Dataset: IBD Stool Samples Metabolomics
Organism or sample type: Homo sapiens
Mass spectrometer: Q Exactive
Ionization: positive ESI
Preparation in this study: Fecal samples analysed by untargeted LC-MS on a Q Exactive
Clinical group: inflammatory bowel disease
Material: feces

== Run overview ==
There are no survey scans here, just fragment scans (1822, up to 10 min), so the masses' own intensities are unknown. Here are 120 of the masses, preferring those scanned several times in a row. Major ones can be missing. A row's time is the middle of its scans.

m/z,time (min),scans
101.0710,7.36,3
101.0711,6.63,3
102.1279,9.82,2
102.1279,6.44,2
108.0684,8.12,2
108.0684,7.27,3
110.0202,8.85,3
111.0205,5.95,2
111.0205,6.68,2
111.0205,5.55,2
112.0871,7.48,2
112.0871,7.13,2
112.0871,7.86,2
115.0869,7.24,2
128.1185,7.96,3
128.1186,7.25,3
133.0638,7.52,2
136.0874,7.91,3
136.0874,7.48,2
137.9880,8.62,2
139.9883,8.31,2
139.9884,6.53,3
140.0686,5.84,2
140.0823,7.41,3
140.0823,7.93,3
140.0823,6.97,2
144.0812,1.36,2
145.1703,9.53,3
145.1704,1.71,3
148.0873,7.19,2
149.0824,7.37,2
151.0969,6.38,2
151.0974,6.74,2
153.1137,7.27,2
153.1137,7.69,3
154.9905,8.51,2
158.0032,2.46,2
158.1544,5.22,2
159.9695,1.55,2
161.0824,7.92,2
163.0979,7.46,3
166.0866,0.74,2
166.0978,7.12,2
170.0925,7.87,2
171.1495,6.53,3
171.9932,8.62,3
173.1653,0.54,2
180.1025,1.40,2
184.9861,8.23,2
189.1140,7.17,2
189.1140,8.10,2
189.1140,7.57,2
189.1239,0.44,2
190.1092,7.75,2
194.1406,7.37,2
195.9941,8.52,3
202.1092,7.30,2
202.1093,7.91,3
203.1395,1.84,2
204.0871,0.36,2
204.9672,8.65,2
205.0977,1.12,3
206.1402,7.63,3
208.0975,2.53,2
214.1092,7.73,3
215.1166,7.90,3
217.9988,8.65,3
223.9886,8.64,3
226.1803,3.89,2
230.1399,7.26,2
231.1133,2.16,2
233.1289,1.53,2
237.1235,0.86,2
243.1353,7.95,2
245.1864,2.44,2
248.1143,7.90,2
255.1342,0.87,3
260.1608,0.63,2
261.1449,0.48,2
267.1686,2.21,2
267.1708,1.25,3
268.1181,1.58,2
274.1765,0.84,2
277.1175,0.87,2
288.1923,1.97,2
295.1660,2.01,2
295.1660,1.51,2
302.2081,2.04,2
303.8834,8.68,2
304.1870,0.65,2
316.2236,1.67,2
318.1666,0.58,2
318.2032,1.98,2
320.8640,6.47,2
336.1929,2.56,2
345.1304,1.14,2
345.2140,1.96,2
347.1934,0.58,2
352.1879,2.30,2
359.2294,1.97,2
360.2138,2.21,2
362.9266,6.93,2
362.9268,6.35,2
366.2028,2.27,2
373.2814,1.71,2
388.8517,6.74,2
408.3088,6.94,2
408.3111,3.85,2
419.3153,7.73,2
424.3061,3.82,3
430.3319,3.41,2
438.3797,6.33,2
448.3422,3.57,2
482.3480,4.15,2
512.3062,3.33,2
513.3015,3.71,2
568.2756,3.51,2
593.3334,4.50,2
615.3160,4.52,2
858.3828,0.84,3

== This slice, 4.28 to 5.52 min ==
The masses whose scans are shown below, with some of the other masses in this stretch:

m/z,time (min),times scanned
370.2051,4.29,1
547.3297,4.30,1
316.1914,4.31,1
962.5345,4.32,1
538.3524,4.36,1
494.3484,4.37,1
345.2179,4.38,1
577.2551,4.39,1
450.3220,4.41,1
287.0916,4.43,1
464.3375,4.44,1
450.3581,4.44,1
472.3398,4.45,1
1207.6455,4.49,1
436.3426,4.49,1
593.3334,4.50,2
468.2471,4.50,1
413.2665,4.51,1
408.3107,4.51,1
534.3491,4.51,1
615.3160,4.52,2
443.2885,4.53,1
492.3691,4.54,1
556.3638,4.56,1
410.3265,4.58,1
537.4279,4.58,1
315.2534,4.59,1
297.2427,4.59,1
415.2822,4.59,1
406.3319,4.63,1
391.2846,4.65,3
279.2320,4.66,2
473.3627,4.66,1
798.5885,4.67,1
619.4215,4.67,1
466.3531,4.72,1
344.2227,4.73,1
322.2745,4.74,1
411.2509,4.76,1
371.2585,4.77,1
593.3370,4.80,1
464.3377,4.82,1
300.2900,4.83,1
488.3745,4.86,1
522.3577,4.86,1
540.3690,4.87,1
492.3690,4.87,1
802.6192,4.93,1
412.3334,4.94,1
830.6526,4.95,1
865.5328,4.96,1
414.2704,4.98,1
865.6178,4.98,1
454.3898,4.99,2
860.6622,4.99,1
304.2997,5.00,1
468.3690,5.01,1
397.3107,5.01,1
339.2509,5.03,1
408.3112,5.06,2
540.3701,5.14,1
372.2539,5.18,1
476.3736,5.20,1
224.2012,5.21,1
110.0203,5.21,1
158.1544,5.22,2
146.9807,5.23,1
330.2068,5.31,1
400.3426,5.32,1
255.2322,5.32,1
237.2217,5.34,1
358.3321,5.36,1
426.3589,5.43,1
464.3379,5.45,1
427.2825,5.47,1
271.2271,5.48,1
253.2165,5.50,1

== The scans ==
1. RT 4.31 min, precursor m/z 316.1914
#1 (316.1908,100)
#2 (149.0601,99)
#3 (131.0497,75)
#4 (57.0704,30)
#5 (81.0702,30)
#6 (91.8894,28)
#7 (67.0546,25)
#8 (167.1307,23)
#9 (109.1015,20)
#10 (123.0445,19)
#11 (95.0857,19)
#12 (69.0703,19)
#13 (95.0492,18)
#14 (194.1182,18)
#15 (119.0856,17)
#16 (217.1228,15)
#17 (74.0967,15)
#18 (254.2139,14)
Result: Ion formula C19H26NO3+; adduct and structure open.
Assigned peaks:
- 316.1908 = precursor
- 217.1228 = C14H17O2+ loss of C5H9NO
- 194.1182 = C11H16NO2+ loss of C8H10O
- 149.0601 = C9H9O2+ loss of C10H17NO
- 131.0497 = C9H7O+ loss of C10H19NO2
- 123.0445 = C7H7O2+ loss of C12H19NO
- 119.0856 = C9H11+ loss of C10H15NO3
- 109.1015 = C8H13+
- 95.0857 = C7H11+
- 95.0492 = C6H7O+
- 81.0702 = C6H9+
- 74.0967 = C4H12N+
- 69.0703 = C5H9+
- 67.0546 = C5H7+
- 57.0704 = C4H9+

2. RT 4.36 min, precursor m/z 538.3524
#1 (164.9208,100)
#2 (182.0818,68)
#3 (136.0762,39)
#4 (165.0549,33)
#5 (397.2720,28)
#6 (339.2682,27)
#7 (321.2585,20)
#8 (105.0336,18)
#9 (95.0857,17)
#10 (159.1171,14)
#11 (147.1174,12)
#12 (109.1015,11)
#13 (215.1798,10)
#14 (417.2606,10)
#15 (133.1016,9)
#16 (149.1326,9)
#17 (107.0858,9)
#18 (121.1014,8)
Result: Ion formula C33H48NO5+; adduct and structure open.
Assigned peaks:
- 339.2682 = C24H35O+ loss of C9H13NO4
- 321.2585 = C24H33+
- 215.1798 = C16H23+
- 182.0818 = C9H12NO3+
- 165.0549 = C9H9O3+
- 159.1171 = C12H15+
- 149.1326 = C11H17+
- 147.1174 = C11H15+
- 136.0762 = C8H10NO+
- 133.1016 = C10H13+
- 121.1014 = C9H13+
- 109.1015 = C8H13+
- 107.0858 = C8H11+
- 105.0336 = C7H5O+
- 95.0857 = C7H11+

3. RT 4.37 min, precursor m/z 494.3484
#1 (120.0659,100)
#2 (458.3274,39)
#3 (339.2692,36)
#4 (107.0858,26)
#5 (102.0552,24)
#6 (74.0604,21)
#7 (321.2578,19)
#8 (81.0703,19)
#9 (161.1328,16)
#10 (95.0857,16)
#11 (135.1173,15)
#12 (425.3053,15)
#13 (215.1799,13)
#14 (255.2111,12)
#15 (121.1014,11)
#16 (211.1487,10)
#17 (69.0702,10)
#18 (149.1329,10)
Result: Thr-DCA, CC(O)C(NC(=O)CCC(C)C1CCC2C3CCC4CC(O)CCC4(C)C3CC(O)C12C)C(=O)O or a close isomer (C28H47NO6, [M+H]+). Likely class: Steroids and steroid derivatives.
Assigned peaks:
- 458.3274 = C28H44NO4+ loss of 2 H2O
- 255.2111 = C19H27+
- 215.1799 = C16H23+
- 211.1487 = C16H19+
- 161.1328 = C12H17+
- 149.1329 = C11H17+
- 135.1173 = C10H15+
- 121.1014 = C9H13+
- 120.0659 = C4H10NO3+
- 107.0858 = C8H11+
- 102.0552 = C4H8NO2+
- 95.0857 = C7H11+
- 81.0703 = C6H9+
- 74.0604 = C3H8NO+
- 69.0702 = C5H9+
Chance of each structure for C28H47NO6 [M+H]+:
- Thr-DCA, CC(O)C(NC(=O)CCC(C)C1CCC2C3CCC4CC(O)CCC4(C)C3CC(O)C12C)C(=O)O, p=0.10
- CC(CCC(=O)NC(CCO)C(=O)O)C1CCC2C3CCC4CC(O)CCC4(C)C3CC(O)C12C (in silico), p=0.03
- other, p=0.87

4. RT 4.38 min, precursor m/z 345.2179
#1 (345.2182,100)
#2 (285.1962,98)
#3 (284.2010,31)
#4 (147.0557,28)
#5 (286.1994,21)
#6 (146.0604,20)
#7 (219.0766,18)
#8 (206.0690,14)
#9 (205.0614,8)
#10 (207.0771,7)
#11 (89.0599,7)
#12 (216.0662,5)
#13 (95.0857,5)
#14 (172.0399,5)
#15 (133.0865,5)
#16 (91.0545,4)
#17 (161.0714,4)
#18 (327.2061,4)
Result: C20H29N2O3+; most likely C20H28N2O3 as [M+H]+. No structure assigned.
Assigned peaks:
- 345.2182 = precursor
- 327.2061 = C20H27N2O2+ loss of H2O
- 285.1962 = C18H25N2O+ loss of C2H4O2
- 284.2010 = C19H26NO+ loss of CH3NO2
- 219.0766 = C11H11N2O3+ loss of C9H18
- 216.0662 = C12H10NO3+ loss of C8H19N
- 207.0771 = C10H11N2O3+ loss of C10H18
- 206.0690 = C10H10N2O3+•
- 205.0614 = C10H9N2O3+ loss of C10H20
- 172.0399 = C10H6NO2+ loss of C10H23NO
- 161.0714 = C9H9N2O+ loss of C11H20O2
- 147.0557 = C8H7N2O+ loss of C12H22O2
- 146.0604 = C9H8NO+ loss of C11H21NO2
- 95.0857 = C7H11+
- 91.0545 = C7H7+

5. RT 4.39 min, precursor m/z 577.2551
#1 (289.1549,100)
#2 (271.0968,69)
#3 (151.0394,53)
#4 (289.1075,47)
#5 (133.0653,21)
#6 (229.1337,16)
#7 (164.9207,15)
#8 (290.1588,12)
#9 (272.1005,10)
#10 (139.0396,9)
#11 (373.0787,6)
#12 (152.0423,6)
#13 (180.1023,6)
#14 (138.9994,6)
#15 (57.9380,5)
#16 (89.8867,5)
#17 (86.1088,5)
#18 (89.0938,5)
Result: Small ions: 139.0396 C7H7O3+. Tentative formulas, best first: C32H37N2O8+ 0.16. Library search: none.

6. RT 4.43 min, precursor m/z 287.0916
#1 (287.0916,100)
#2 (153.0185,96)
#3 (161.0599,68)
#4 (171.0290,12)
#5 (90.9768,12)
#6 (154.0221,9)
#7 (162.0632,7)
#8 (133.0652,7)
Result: [M+H]+ of isosakuranetin (C16H14O5); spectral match. COc1ccc(C2CC(=O)c3c(O)cc(O)cc3O2)cc1.
Assigned peaks:
- 287.0916 = precursor
- 171.0290 = C7H7O5+ loss of C9H8
- 161.0599 = C10H9O2+ loss of C6H6O3
- 153.0185 = C7H5O4+ loss of C9H10O
- 133.0652 = C9H9O+ loss of C7H6O4

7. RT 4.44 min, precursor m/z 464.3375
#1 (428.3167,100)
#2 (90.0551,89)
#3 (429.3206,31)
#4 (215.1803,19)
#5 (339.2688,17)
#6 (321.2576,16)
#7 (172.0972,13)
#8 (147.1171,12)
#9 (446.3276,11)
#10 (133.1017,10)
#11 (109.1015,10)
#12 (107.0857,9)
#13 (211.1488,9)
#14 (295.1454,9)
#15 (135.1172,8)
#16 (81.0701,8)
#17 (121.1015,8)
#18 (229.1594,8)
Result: C27H46NO5+; most likely C27H45NO5 as [M+H]+. No structure assigned. Likely class: Steroids and steroid derivatives.
Assigned peaks:
- 446.3276 = C27H44NO4+ loss of H2O
- 428.3167 = C27H42NO3+ loss of 2 H2O
- 339.2688 = C24H35O+
- 321.2576 = C24H33+
- 229.1594 = C16H21O+
- 215.1803 = C16H23+
- 211.1488 = C16H19+
- 172.0972 = C8H14NO3+
- 147.1171 = C11H15+
- 135.1172 = C10H15+
- 133.1017 = C10H13+
- 121.1015 = C9H13+
- 109.1015 = C8H13+
- 107.0857 = C8H11+
- 90.0551 = C3H8NO2+
- 81.0701 = C6H9+

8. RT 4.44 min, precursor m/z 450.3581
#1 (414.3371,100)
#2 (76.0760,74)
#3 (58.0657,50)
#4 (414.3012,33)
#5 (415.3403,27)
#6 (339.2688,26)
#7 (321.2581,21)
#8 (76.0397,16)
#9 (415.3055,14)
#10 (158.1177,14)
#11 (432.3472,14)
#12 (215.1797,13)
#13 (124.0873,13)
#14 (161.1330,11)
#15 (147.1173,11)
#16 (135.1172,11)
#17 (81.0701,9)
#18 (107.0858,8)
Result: Ion formula C27H48NO4+; adduct and structure open. Likely class: Steroids and steroid derivatives.
Assigned peaks:
- 432.3472 = C27H46NO3+ loss of H2O
- 414.3371 = C27H44NO2+ loss of 2 H2O
- 339.2688 = C24H35O+
- 321.2581 = C24H33+
- 215.1797 = C16H23+
- 161.1330 = C12H17+
- 158.1177 = C8H16NO2+
- 147.1173 = C11H15+
- 135.1172 = C10H15+
- 107.0858 = C8H11+
- 81.0701 = C6H9+
- 76.0760 = C3H10NO+
- 76.0397 = C2H6NO2+
- 58.0657 = C3H8N+

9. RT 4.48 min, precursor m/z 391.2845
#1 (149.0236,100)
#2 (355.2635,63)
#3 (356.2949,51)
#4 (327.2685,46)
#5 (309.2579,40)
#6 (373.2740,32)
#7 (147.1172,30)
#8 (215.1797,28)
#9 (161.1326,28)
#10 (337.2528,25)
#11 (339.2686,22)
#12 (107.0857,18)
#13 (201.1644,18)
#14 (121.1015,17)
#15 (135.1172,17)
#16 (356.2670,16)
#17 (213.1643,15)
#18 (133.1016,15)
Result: Ion formula C24H39O4+; adduct and structure open. Likely class: Steroids and steroid derivatives. May be an in-source fragment.
Assigned peaks:
- 373.2740 = C24H37O3+ loss of H2O
- 355.2635 = C24H35O2+ loss of 2 H2O
- 337.2528 = C24H33O+ loss of 3 H2O
- 327.2685 = C23H35O+ loss of CH2O2 + H2O
- 309.2579 = C23H33+
- 215.1797 = C16H23+ loss of C8H16O4
- 213.1643 = C16H21+ loss of C8H18O4
- 201.1644 = C15H21+ loss of C9H18O4
- 161.1326 = C12H17+
- 149.0236 = C8H5O3+
- 147.1172 = C11H15+
- 135.1172 = C10H15+
- 133.1016 = C10H13+
- 121.1015 = C9H13+
- 107.0857 = C8H11+

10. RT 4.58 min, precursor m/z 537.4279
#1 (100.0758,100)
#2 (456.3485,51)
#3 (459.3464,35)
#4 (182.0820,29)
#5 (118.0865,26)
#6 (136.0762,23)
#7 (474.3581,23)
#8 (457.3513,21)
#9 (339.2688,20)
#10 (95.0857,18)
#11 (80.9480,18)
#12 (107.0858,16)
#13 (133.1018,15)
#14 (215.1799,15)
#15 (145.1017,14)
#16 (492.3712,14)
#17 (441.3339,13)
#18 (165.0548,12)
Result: Mass differences fit C2H7N to 492.3712. Small ions: 145.1017 C11H13+, 136.0762 C8H10NO+, 133.1018 C10H13+, 118.0865 C5H12NO2+, 107.0858 C8H11+, 100.0758 C5H10NO+, 95.0857 C7H11+. Tentative formulas, best first: C31H57N2O5+ 0.41. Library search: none.

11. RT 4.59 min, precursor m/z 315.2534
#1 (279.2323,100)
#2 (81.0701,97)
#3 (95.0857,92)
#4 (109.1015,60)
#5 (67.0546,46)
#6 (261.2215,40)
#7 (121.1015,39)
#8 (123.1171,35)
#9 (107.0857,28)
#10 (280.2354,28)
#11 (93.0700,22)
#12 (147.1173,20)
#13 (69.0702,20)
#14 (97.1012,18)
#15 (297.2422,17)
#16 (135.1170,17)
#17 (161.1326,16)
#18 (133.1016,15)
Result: C18H35O4+; most likely C18H34O4 as [M+H]+. No structure assigned.
Assigned peaks:
- 297.2422 = C18H33O3+ loss of H2O
- 279.2323 = C18H31O2+ loss of 2 H2O
- 261.2215 = C18H29O+ loss of 3 H2O
- 161.1326 = C12H17+
- 147.1173 = C11H15+
- 135.1170 = C10H15+
- 133.1016 = C10H13+
- 123.1171 = C9H15+ loss of C9H20O4
- 121.1015 = C9H13+
- 109.1015 = C8H13+
- 107.0857 = C8H11+
- 97.1012 = C7H13+
- 95.0857 = C7H11+
- 93.0700 = C7H9+
- 81.0701 = C6H9+
- 69.0702 = C5H9+
- 67.0546 = C5H7+
Chance of each structure for C18H34O4 [M+H]+:
- 18-hydroxy-(9,10)-epoxy-octadecanoate, O=C(O)CCCCCCCC1OC1CCCCCCCCO, p=0.10
- other, p=0.90

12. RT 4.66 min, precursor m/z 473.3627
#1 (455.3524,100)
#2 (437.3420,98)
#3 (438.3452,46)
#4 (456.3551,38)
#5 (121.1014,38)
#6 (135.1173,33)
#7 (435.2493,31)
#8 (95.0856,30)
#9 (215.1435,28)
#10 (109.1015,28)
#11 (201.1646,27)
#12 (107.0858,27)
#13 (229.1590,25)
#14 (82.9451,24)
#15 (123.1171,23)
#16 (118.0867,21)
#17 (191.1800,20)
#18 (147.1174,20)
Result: C30H49O4+; most likely C30H48O4 as [M+H]+. No structure assigned.
Assigned peaks:
- 455.3524 = C30H47O3+ loss of H2O
- 437.3420 = C30H45O2+ loss of 2 H2O
- 229.1590 = C16H21O+
- 215.1435 = C15H19O+
- 201.1646 = C15H21+
- 191.1800 = C14H23+
- 147.1174 = C11H15+
- 135.1173 = C10H15+
- 123.1171 = C9H15+
- 121.1014 = C9H13+
- 109.1015 = C8H13+
- 107.0858 = C8H11+
- 95.0856 = C7H11+

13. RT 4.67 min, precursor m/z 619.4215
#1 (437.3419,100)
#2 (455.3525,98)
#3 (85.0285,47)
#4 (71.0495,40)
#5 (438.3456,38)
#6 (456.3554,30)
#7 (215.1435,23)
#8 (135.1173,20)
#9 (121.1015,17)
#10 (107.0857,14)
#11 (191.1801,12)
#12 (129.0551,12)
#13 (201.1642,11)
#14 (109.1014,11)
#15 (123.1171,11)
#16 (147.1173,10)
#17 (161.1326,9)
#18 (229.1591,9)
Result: C36H59O8+; most likely C36H58O8 as [M+H]+. No structure assigned.
Assigned peaks:
- 455.3525 = C30H47O3+ loss of C6H12O5
- 437.3419 = C30H45O2+ loss of C6H14O6
- 229.1591 = C16H21O+
- 215.1435 = C15H19O+
- 201.1642 = C15H21+
- 191.1801 = C14H23+
- 161.1326 = C12H17+
- 147.1173 = C11H15+
- 135.1173 = C10H15+
- 129.0551 = C6H9O3+
- 123.1171 = C9H15+
- 121.1015 = C9H13+
- 109.1014 = C8H13+
- 107.0857 = C8H11+
- 85.0285 = C4H5O2+
- 71.0495 = C4H7O+

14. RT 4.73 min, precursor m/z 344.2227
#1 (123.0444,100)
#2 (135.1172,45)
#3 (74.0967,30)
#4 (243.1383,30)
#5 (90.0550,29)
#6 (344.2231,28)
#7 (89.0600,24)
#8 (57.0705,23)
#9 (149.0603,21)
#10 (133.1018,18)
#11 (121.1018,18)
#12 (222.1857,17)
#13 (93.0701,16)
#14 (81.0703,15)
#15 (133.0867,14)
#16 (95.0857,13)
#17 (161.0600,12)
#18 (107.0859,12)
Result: C21H30NO3+; most likely C21H29NO3 as [M+H]+. No structure assigned.
Assigned peaks:
- 344.2231 = precursor
- 243.1383 = C16H19O2+ loss of C5H11NO
- 222.1857 = C14H24NO+ loss of C7H6O2
- 161.0600 = C10H9O2+ loss of C11H21NO
- 149.0603 = C9H9O2+ loss of C12H21NO
- 135.1172 = C10H15+
- 133.1018 = C10H13+
- 123.0444 = C7H7O2+
- 121.1018 = C9H13+
- 107.0859 = C8H11+
- 95.0857 = C7H11+
- 93.0701 = C7H9+
- 90.0550 = C3H8NO2+
- 81.0703 = C6H9+
- 74.0967 = C4H12N+
- 57.0705 = C4H9+
Chance of each structure for C21H29NO3 [M+H]+:
- CC(C)CNC(=O)C=CC=CCCCCC=Cc1ccc(O)c(O)c1 (in silico), p=0.14
- other, p=0.86

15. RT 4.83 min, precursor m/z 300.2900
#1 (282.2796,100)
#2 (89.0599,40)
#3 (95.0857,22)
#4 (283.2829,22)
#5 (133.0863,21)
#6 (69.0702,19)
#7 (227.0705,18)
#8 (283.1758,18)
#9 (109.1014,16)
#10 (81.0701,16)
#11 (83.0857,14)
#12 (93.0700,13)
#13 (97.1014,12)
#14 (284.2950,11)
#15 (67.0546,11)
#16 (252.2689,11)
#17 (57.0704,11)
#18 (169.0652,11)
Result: C18H38NO2+; most likely C18H37NO2 as [M+H]+. No structure assigned.
Assigned peaks:
- 282.2796 = C18H36NO+ loss of H2O
- 252.2689 = C17H34N+ loss of CH4O2
- 109.1014 = C8H13+
- 97.1014 = C7H13+
- 95.0857 = C7H11+
- 93.0700 = C7H9+
- 83.0857 = C6H11+
- 81.0701 = C6H9+
- 69.0702 = C5H9+
- 67.0546 = C5H7+
- 57.0704 = C4H9+

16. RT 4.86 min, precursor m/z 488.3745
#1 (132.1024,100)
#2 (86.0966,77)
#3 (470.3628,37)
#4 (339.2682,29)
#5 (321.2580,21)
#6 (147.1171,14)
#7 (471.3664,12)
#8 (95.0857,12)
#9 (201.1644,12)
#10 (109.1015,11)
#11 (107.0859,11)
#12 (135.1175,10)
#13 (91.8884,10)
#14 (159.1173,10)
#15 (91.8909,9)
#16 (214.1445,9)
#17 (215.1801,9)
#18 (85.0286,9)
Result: Ion formula C30H50NO4+; adduct and structure open. Likely class: Steroids and steroid derivatives.
Assigned peaks:
- 470.3628 = C30H48NO3+ loss of H2O
- 339.2682 = C24H35O+ loss of C6H15NO3
- 215.1801 = C16H23+
- 214.1445 = C11H20NO3+
- 201.1644 = C15H21+
- 159.1173 = C12H15+
- 147.1171 = C11H15+
- 135.1175 = C10H15+
- 132.1024 = C6H14NO2+
- 109.1015 = C8H13+
- 107.0859 = C8H11+
- 95.0857 = C7H11+
- 86.0966 = C5H12N+
- 85.0286 = C4H5O2+

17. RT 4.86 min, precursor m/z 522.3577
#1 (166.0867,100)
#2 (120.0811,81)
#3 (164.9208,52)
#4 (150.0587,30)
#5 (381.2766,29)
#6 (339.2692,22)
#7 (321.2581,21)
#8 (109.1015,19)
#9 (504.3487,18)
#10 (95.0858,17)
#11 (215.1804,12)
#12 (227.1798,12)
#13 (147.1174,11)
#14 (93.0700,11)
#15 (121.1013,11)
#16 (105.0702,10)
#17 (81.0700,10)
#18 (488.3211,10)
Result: Ion formula C33H48NO4+; adduct and structure open. Likely class: Steroids and steroid derivatives.
Assigned peaks:
- 504.3487 = C33H46NO3+ loss of H2O
- 339.2692 = C24H35O+ loss of C9H13NO3
- 321.2581 = C24H33+
- 227.1798 = C17H23+
- 215.1804 = C16H23+
- 166.0867 = C9H12NO2+
- 147.1174 = C11H15+
- 121.1013 = C9H13+
- 120.0811 = C8H10N+
- 109.1015 = C8H13+
- 105.0702 = C8H9+
- 95.0858 = C7H11+
- 93.0700 = C7H9+
- 81.0700 = C6H9+

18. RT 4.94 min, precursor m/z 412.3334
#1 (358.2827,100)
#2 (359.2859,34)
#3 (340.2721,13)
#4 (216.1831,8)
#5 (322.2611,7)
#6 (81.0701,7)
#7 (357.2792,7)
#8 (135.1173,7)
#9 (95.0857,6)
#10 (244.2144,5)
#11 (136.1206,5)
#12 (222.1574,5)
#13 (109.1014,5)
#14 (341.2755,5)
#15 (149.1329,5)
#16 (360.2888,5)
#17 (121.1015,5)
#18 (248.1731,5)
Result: Small ions: 135.1173 C10H15+, 95.0857 C7H11+, 81.0701 C6H9+. No formula scored well. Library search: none.

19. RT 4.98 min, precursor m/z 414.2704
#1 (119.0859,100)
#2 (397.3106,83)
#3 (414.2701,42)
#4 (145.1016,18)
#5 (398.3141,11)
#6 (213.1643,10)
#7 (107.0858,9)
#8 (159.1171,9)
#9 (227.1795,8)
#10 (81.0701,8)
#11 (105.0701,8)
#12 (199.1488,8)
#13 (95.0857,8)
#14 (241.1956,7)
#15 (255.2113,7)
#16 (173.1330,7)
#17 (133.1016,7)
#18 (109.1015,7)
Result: Small ions: 173.1330 C13H17+, 159.1171 C12H15+, 145.1016 C11H13+, 133.1016 C10H13+, 119.0859 C9H11+, 109.1015 C8H13+, 107.0858 C8H11+, 105.0701 C8H9+, 95.0857 C7H11+, 81.0701 C6H9+. No formula scored well. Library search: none.

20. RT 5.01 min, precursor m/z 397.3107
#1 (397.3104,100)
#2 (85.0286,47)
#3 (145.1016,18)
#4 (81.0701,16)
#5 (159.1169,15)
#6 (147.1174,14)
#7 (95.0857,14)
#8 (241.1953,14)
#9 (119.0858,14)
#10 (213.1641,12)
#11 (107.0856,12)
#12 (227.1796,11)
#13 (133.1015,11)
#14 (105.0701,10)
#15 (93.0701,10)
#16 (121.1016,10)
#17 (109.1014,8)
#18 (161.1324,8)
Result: Ion formula C27H41O2+; adduct and structure open.
Assigned peaks:
- 397.3104 = precursor
- 241.1953 = C18H25+ loss of C9H16O2
- 227.1796 = C17H23+ loss of C10H18O2
- 213.1641 = C16H21+ loss of C11H20O2
- 161.1324 = C12H17+
- 159.1169 = C12H15+
- 147.1174 = C11H15+
- 145.1016 = C11H13+
- 133.1015 = C10H13+
- 121.1016 = C9H13+
- 119.0858 = C9H11+
- 109.1014 = C8H13+
- 107.0856 = C8H11+
- 105.0701 = C8H9+
- 95.0857 = C7H11+
- 93.0701 = C7H9+
- 85.0286 = C4H5O2+
- 81.0701 = C6H9+

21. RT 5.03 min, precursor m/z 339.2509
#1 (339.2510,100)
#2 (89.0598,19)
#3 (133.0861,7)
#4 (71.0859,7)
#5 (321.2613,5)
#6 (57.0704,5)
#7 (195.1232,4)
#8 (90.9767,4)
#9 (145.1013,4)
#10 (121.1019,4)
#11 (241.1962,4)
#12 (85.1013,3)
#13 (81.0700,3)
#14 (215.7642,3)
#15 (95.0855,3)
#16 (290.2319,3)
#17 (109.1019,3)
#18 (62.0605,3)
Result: C18H36NaO4+; most likely C18H36O4 as [M+Na]+. No structure assigned.
Assigned peaks:
- 339.2510 = precursor
- 145.1013 = C11H13+
- 121.1019 = C9H13+
- 109.1019 = C8H13+
- 95.0855 = C7H11+
- 85.1013 = C6H13+
- 81.0700 = C6H9+
- 71.0859 = C5H11+
- 57.0704 = C4H9+

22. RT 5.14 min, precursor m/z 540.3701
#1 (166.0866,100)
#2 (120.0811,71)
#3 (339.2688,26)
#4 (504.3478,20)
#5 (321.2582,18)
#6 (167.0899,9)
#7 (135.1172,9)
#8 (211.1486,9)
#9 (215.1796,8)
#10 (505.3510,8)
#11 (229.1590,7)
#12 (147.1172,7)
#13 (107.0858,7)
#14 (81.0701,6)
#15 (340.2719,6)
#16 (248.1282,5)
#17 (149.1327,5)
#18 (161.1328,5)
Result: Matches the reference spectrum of Phe-DCA. Formula C33H49NO5, ion [M+H]+, structure CC(CCC(=O)NC(Cc1ccccc1)C(=O)O)C1CCC2C3CCC4CC(O)CCC4(C)C3CC(O)C12C. Could also be Phe-HDCA (CC(CCC(=O)NC(Cc1ccccc1)C(=O)O)C1CCC2C3CC(O)C4CC(O)CCC4(C)C3CCC12C).
Assigned peaks:
- 504.3478 = C33H46NO3+ loss of 2 H2O
- 339.2688 = C24H35O+
- 321.2582 = C24H33+
- 248.1282 = C14H18NO3+
- 229.1590 = C16H21O+
- 215.1796 = C16H23+
- 211.1486 = C16H19+
- 166.0866 = C9H12NO2+
- 161.1328 = C12H17+
- 149.1327 = C11H17+
- 147.1172 = C11H15+
- 135.1172 = C10H15+
- 120.0811 = C8H10N+
- 107.0858 = C8H11+
- 81.0701 = C6H9+

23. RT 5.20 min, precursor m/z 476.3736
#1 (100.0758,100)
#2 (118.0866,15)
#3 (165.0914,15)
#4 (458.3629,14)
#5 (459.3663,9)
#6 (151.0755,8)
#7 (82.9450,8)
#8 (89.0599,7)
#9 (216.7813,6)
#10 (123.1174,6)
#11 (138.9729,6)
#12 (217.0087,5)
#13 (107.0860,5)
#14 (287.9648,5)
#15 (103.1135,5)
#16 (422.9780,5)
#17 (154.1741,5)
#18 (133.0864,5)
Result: Ion formula C29H50NO4+; adduct and structure open.
Assigned peaks:
- 458.3629 = C29H48NO3+ loss of H2O
- 165.0914 = C10H13O2+
- 151.0755 = C9H11O2+
- 123.1174 = C9H15+
- 118.0866 = C5H12NO2+
- 107.0860 = C8H11+
- 100.0758 = C5H10NO+

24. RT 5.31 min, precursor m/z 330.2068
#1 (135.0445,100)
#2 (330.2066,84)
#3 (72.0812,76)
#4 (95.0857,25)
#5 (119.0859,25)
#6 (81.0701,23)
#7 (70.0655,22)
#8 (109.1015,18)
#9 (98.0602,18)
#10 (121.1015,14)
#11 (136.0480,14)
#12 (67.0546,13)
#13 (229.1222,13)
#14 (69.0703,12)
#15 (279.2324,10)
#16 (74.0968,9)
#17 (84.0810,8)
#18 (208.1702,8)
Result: C20H28NO3+; most likely C20H27NO3 as [M+H]+. No structure assigned. Likely class: Benzodioxoles.
Assigned peaks:
- 330.2066 = precursor
- 229.1222 = C15H17O2+ loss of C5H11NO
- 208.1702 = C13H22NO+ loss of C7H6O2
- 135.0445 = C8H7O2+ loss of C12H21NO
- 121.1015 = C9H13+
- 119.0859 = C9H11+
- 109.1015 = C8H13+
- 98.0602 = C5H8NO+
- 95.0857 = C7H11+
- 84.0810 = C5H10N+
- 81.0701 = C6H9+
- 74.0968 = C4H12N+
- 72.0812 = C4H10N+
- 70.0655 = C4H8N+
- 69.0703 = C5H9+
- 67.0546 = C5H7+
Chance of each structure for C20H27NO3 [M+H]+:
- Piperamide-C9:1, O=C(CCCCCCC=Cc1ccc2c(c1)OCO2)N1CCCC1, p=0.47
- CC(C)CNC(=O)C=CCCCC=CCc1ccc2c(c1)OCO2, p=0.03
- other, p=0.50

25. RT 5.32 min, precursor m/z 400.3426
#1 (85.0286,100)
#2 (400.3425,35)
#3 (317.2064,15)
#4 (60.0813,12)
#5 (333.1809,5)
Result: Level 3: CAR 16:0 | C23H45NO4 | [M+H]+.
Assigned peaks:
- 400.3425 = precursor
- 85.0286 = C4H5O2+
- 60.0813 = C3H10N+

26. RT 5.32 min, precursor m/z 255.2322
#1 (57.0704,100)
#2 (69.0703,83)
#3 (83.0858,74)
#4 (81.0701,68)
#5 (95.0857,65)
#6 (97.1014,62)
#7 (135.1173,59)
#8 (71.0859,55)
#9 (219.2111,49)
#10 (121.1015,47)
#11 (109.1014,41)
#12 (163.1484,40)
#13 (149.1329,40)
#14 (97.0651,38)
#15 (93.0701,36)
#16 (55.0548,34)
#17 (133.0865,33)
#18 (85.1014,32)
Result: Ion formula C16H31O2+; adduct and structure open.
Assigned peaks:
- 219.2111 = C16H27+ loss of 2 H2O
- 135.1173 = C10H15+
- 121.1015 = C9H13+
- 109.1014 = C8H13+ loss of C8H18O2
- 97.1014 = C7H13+ loss of C9H18O2
- 97.0651 = C6H9O+ loss of C10H22O
- 95.0857 = C7H11+ loss of C9H20O2
- 93.0701 = C7H9+
- 85.1014 = C6H13+ loss of C10H18O2
- 83.0858 = C6H11+ loss of C10H20O2
- 81.0701 = C6H9+ loss of C10H22O2
- 71.0859 = C5H11+ loss of C11H20O2
- 69.0703 = C5H9+ loss of C11H22O2
- 57.0704 = C4H9+ loss of C12H22O2
- 55.0548 = C4H7+

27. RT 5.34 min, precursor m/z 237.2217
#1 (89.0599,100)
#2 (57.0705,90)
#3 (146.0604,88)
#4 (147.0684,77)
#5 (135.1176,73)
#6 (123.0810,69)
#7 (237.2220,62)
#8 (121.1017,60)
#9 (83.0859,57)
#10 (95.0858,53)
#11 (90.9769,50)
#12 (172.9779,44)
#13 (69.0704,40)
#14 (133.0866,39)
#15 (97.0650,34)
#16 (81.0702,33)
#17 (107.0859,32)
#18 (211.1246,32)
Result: Ion formula C16H29O+; adduct and structure open.
Assigned peaks:
- 237.2220 = precursor
- 135.1176 = C10H15+ loss of C6H14O
- 123.0810 = C8H11O+ loss of C8H18
- 121.1017 = C9H13+ loss of C7H16O
- 107.0859 = C8H11+ loss of C8H18O
- 97.0650 = C6H9O+ loss of C10H20
- 95.0858 = C7H11+ loss of C9H18O
- 83.0859 = C6H11+ loss of C10H18O
- 81.0702 = C6H9+ loss of C10H20O
- 69.0704 = C5H9+ loss of C11H20O
- 57.0705 = C4H9+ loss of C12H20O

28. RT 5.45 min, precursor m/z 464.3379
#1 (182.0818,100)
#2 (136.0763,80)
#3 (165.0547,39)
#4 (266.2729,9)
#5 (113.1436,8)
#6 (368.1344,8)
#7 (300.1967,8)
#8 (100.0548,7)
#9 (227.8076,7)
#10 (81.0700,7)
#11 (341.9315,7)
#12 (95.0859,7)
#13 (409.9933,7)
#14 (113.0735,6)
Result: C27H46NO5+; most likely C27H45NO5 as [M+H]+. No structure assigned.
Assigned peaks:
- 182.0818 = C9H12NO3+
- 165.0547 = C9H9O3+
- 136.0763 = C8H10NO+
- 95.0859 = C7H11+
- 81.0700 = C6H9+

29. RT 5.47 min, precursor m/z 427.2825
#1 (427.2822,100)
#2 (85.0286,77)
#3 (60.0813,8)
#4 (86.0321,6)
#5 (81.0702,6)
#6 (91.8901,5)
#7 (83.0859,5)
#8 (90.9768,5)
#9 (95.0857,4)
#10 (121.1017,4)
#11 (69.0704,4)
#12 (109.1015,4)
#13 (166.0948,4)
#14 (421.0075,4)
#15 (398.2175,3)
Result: methyl (3alpha)-3-hydroxy-12-oxocholan-24-oate, COC(=O)CCC(C)C1CCC2C3CCC4CC(O)CCC4(C)C3CC(=O)C12C or a close isomer (C25H40O4, [M+Na]+). Likely class: Steroids and steroid derivatives. This ion alone may not settle the call.
Assigned peaks:
- 427.2822 = precursor
- 121.1017 = C9H13+
- 109.1015 = C8H13+
- 95.0857 = C7H11+
- 85.0286 = C4H5O2+
- 83.0859 = C6H11+
- 81.0702 = C6H9+
- 69.0704 = C5H9+

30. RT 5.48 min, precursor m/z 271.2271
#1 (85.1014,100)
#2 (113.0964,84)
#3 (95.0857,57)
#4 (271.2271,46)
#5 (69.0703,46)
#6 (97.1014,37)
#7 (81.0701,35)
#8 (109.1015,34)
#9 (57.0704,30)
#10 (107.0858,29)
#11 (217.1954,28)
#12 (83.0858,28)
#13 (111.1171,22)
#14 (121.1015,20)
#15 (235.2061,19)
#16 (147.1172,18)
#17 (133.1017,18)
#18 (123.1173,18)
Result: Level 3: related to FA 18:1;O2, with -C2H4O (-44.0262 Da). (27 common, 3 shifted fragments) Ion C16H31O3+, neutral C16H30O3. Treat the relationship as a lead only.
Assigned peaks:
- 271.2271 = precursor
- 235.2061 = C16H27O+ loss of 2 H2O
- 217.1954 = C16H25+ loss of 3 H2O
- 147.1172 = C11H15+
- 133.1017 = C10H13+
- 123.1173 = C9H15+ loss of C7H16O3
- 121.1015 = C9H13+
- 113.0964 = C7H13O+ loss of C9H18O2
- 109.1015 = C8H13+ loss of C8H18O3
- 107.0858 = C8H11+
- 97.1014 = C7H13+ loss of C9H18O3
- 95.0857 = C7H11+ loss of C9H20O3
- 85.1014 = C6H13+ loss of C10H18O3
- 83.0858 = C6H11+ loss of C10H20O3
- 81.0701 = C6H9+ loss of C10H22O3
- 69.0703 = C5H9+
- 57.0704 = C4H9+

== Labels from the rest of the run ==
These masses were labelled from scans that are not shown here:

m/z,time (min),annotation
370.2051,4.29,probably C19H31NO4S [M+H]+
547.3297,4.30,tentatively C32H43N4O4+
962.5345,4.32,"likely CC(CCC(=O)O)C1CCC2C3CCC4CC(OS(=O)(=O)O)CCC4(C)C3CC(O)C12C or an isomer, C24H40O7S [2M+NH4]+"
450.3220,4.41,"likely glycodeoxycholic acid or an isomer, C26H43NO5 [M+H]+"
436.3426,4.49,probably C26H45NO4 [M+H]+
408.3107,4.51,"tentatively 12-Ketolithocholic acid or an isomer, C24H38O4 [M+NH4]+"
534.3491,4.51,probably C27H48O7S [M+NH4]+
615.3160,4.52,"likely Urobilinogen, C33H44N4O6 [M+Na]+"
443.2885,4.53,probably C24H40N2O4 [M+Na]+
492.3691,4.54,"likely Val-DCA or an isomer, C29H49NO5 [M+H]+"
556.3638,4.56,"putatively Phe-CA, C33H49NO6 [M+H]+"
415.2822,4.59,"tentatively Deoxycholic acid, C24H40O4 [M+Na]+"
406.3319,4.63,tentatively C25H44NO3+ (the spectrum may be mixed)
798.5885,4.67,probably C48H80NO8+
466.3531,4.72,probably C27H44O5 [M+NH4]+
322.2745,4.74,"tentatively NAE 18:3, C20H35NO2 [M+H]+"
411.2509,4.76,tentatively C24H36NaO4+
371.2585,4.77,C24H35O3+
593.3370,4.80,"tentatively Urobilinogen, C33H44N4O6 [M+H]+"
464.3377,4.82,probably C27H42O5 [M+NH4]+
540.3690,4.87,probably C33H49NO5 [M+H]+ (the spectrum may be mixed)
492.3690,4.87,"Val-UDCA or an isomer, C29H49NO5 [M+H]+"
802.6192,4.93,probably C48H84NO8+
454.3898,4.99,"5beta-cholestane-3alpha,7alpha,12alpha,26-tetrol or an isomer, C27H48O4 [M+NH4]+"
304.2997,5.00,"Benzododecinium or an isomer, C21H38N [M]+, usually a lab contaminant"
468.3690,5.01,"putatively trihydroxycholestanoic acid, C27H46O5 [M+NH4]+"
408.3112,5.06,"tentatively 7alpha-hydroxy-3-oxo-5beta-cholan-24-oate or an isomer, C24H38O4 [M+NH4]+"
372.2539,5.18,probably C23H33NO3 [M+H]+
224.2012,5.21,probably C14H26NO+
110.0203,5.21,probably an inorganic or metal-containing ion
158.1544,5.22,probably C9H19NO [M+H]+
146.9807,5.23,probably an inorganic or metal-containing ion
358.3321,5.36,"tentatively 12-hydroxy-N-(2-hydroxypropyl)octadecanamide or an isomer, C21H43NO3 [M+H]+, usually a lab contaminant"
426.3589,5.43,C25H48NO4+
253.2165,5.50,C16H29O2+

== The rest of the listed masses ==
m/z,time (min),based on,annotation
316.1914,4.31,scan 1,C19H26NO3+
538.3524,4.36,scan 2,C33H48NO5+
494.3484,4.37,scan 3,"Thr-DCA or an isomer, C28H47NO6 [M+H]+"
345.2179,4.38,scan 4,probably C20H28N2O3 [M+H]+
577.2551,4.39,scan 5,unknown
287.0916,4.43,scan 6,"putatively isosakuranetin, C16H14O5 [M+H]+"
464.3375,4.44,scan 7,probably C27H45NO5 [M+H]+
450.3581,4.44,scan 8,C27H48NO4+
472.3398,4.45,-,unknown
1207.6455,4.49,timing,probably [2M+Na]+ of the molecule that gives 615.3160 (likely Urobilinogen)
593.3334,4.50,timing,probably [M+H]+ of the molecule that gives 615.3160 (likely Urobilinogen)
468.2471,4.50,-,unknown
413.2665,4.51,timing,probably [M+Na]+ of the molecule that gives 408.3107 (tentatively 12-Ketolithocholic acid or an isomer)
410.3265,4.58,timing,probably [M+NH4]+ of the molecule that gives 415.2822 (tentatively Deoxycholic acid)
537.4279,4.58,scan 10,unknown
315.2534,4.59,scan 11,probably C18H34O4 [M+H]+
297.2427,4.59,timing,probably [M+H-H2O]+ of the molecule that gives 315.2534 (C18H34O4)
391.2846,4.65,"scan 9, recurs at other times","C24H39O4+ (perhaps background, or a peak's tail)"
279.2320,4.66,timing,probably [M+H-2H2O]+ of the molecule that gives 315.2534 (C18H34O4)
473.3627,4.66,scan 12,probably C30H48O4 [M+H]+
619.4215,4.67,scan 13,probably C36H58O8 [M+H]+
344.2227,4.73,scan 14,probably C21H29NO3 [M+H]+
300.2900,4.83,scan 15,probably C18H37NO2 [M+H]+
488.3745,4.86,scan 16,C30H50NO4+
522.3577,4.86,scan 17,C33H48NO4+
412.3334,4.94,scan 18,unknown
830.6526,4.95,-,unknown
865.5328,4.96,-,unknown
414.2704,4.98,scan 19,unknown
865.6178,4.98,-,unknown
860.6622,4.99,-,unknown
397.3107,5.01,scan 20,C27H41O2+
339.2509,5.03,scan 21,probably C18H36O4 [M+Na]+
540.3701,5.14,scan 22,"putatively Phe-DCA or an isomer, C33H49NO5 [M+H]+"
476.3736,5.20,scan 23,C29H50NO4+
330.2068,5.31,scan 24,probably C20H27NO3 [M+H]+
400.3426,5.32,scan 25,"CAR 16:0, C23H45NO4 [M+H]+"
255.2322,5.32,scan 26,C16H31O2+
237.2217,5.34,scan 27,C16H29O+
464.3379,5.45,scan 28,probably C27H45NO5 [M+H]+
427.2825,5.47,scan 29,"likely methyl (3alpha)-3-hydroxy-12-oxocholan-24-oate or an isomer, C25H40O4 [M+Na]+"
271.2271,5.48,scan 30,C16H31O3+

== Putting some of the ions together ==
- At 4.51 min, 2 masses probably come from one molecule, tentatively 12-Ketolithocholic acid or an isomer (C24H38O4): 408.3107 [M+NH4]+ and 413.2665 [M+Na]+.
- At 4.52 min, 3 masses probably come from one molecule, likely Urobilinogen (C33H44N4O6): 615.3160 [M+Na]+, 593.3334 [M+H]+ and 1207.6455 [2M+Na]+.
- At 4.59 min, 3 masses probably come from one molecule, C18H34O4: 315.2534 [M+H]+, 297.2427 [M+H-H2O]+ and 279.2320 [M+H-2H2O]+.
- At 4.59 min, 2 masses probably come from one molecule, tentatively Deoxycholic acid (C24H40O4): 415.2822 [M+Na]+ and 410.3265 [M+NH4]+.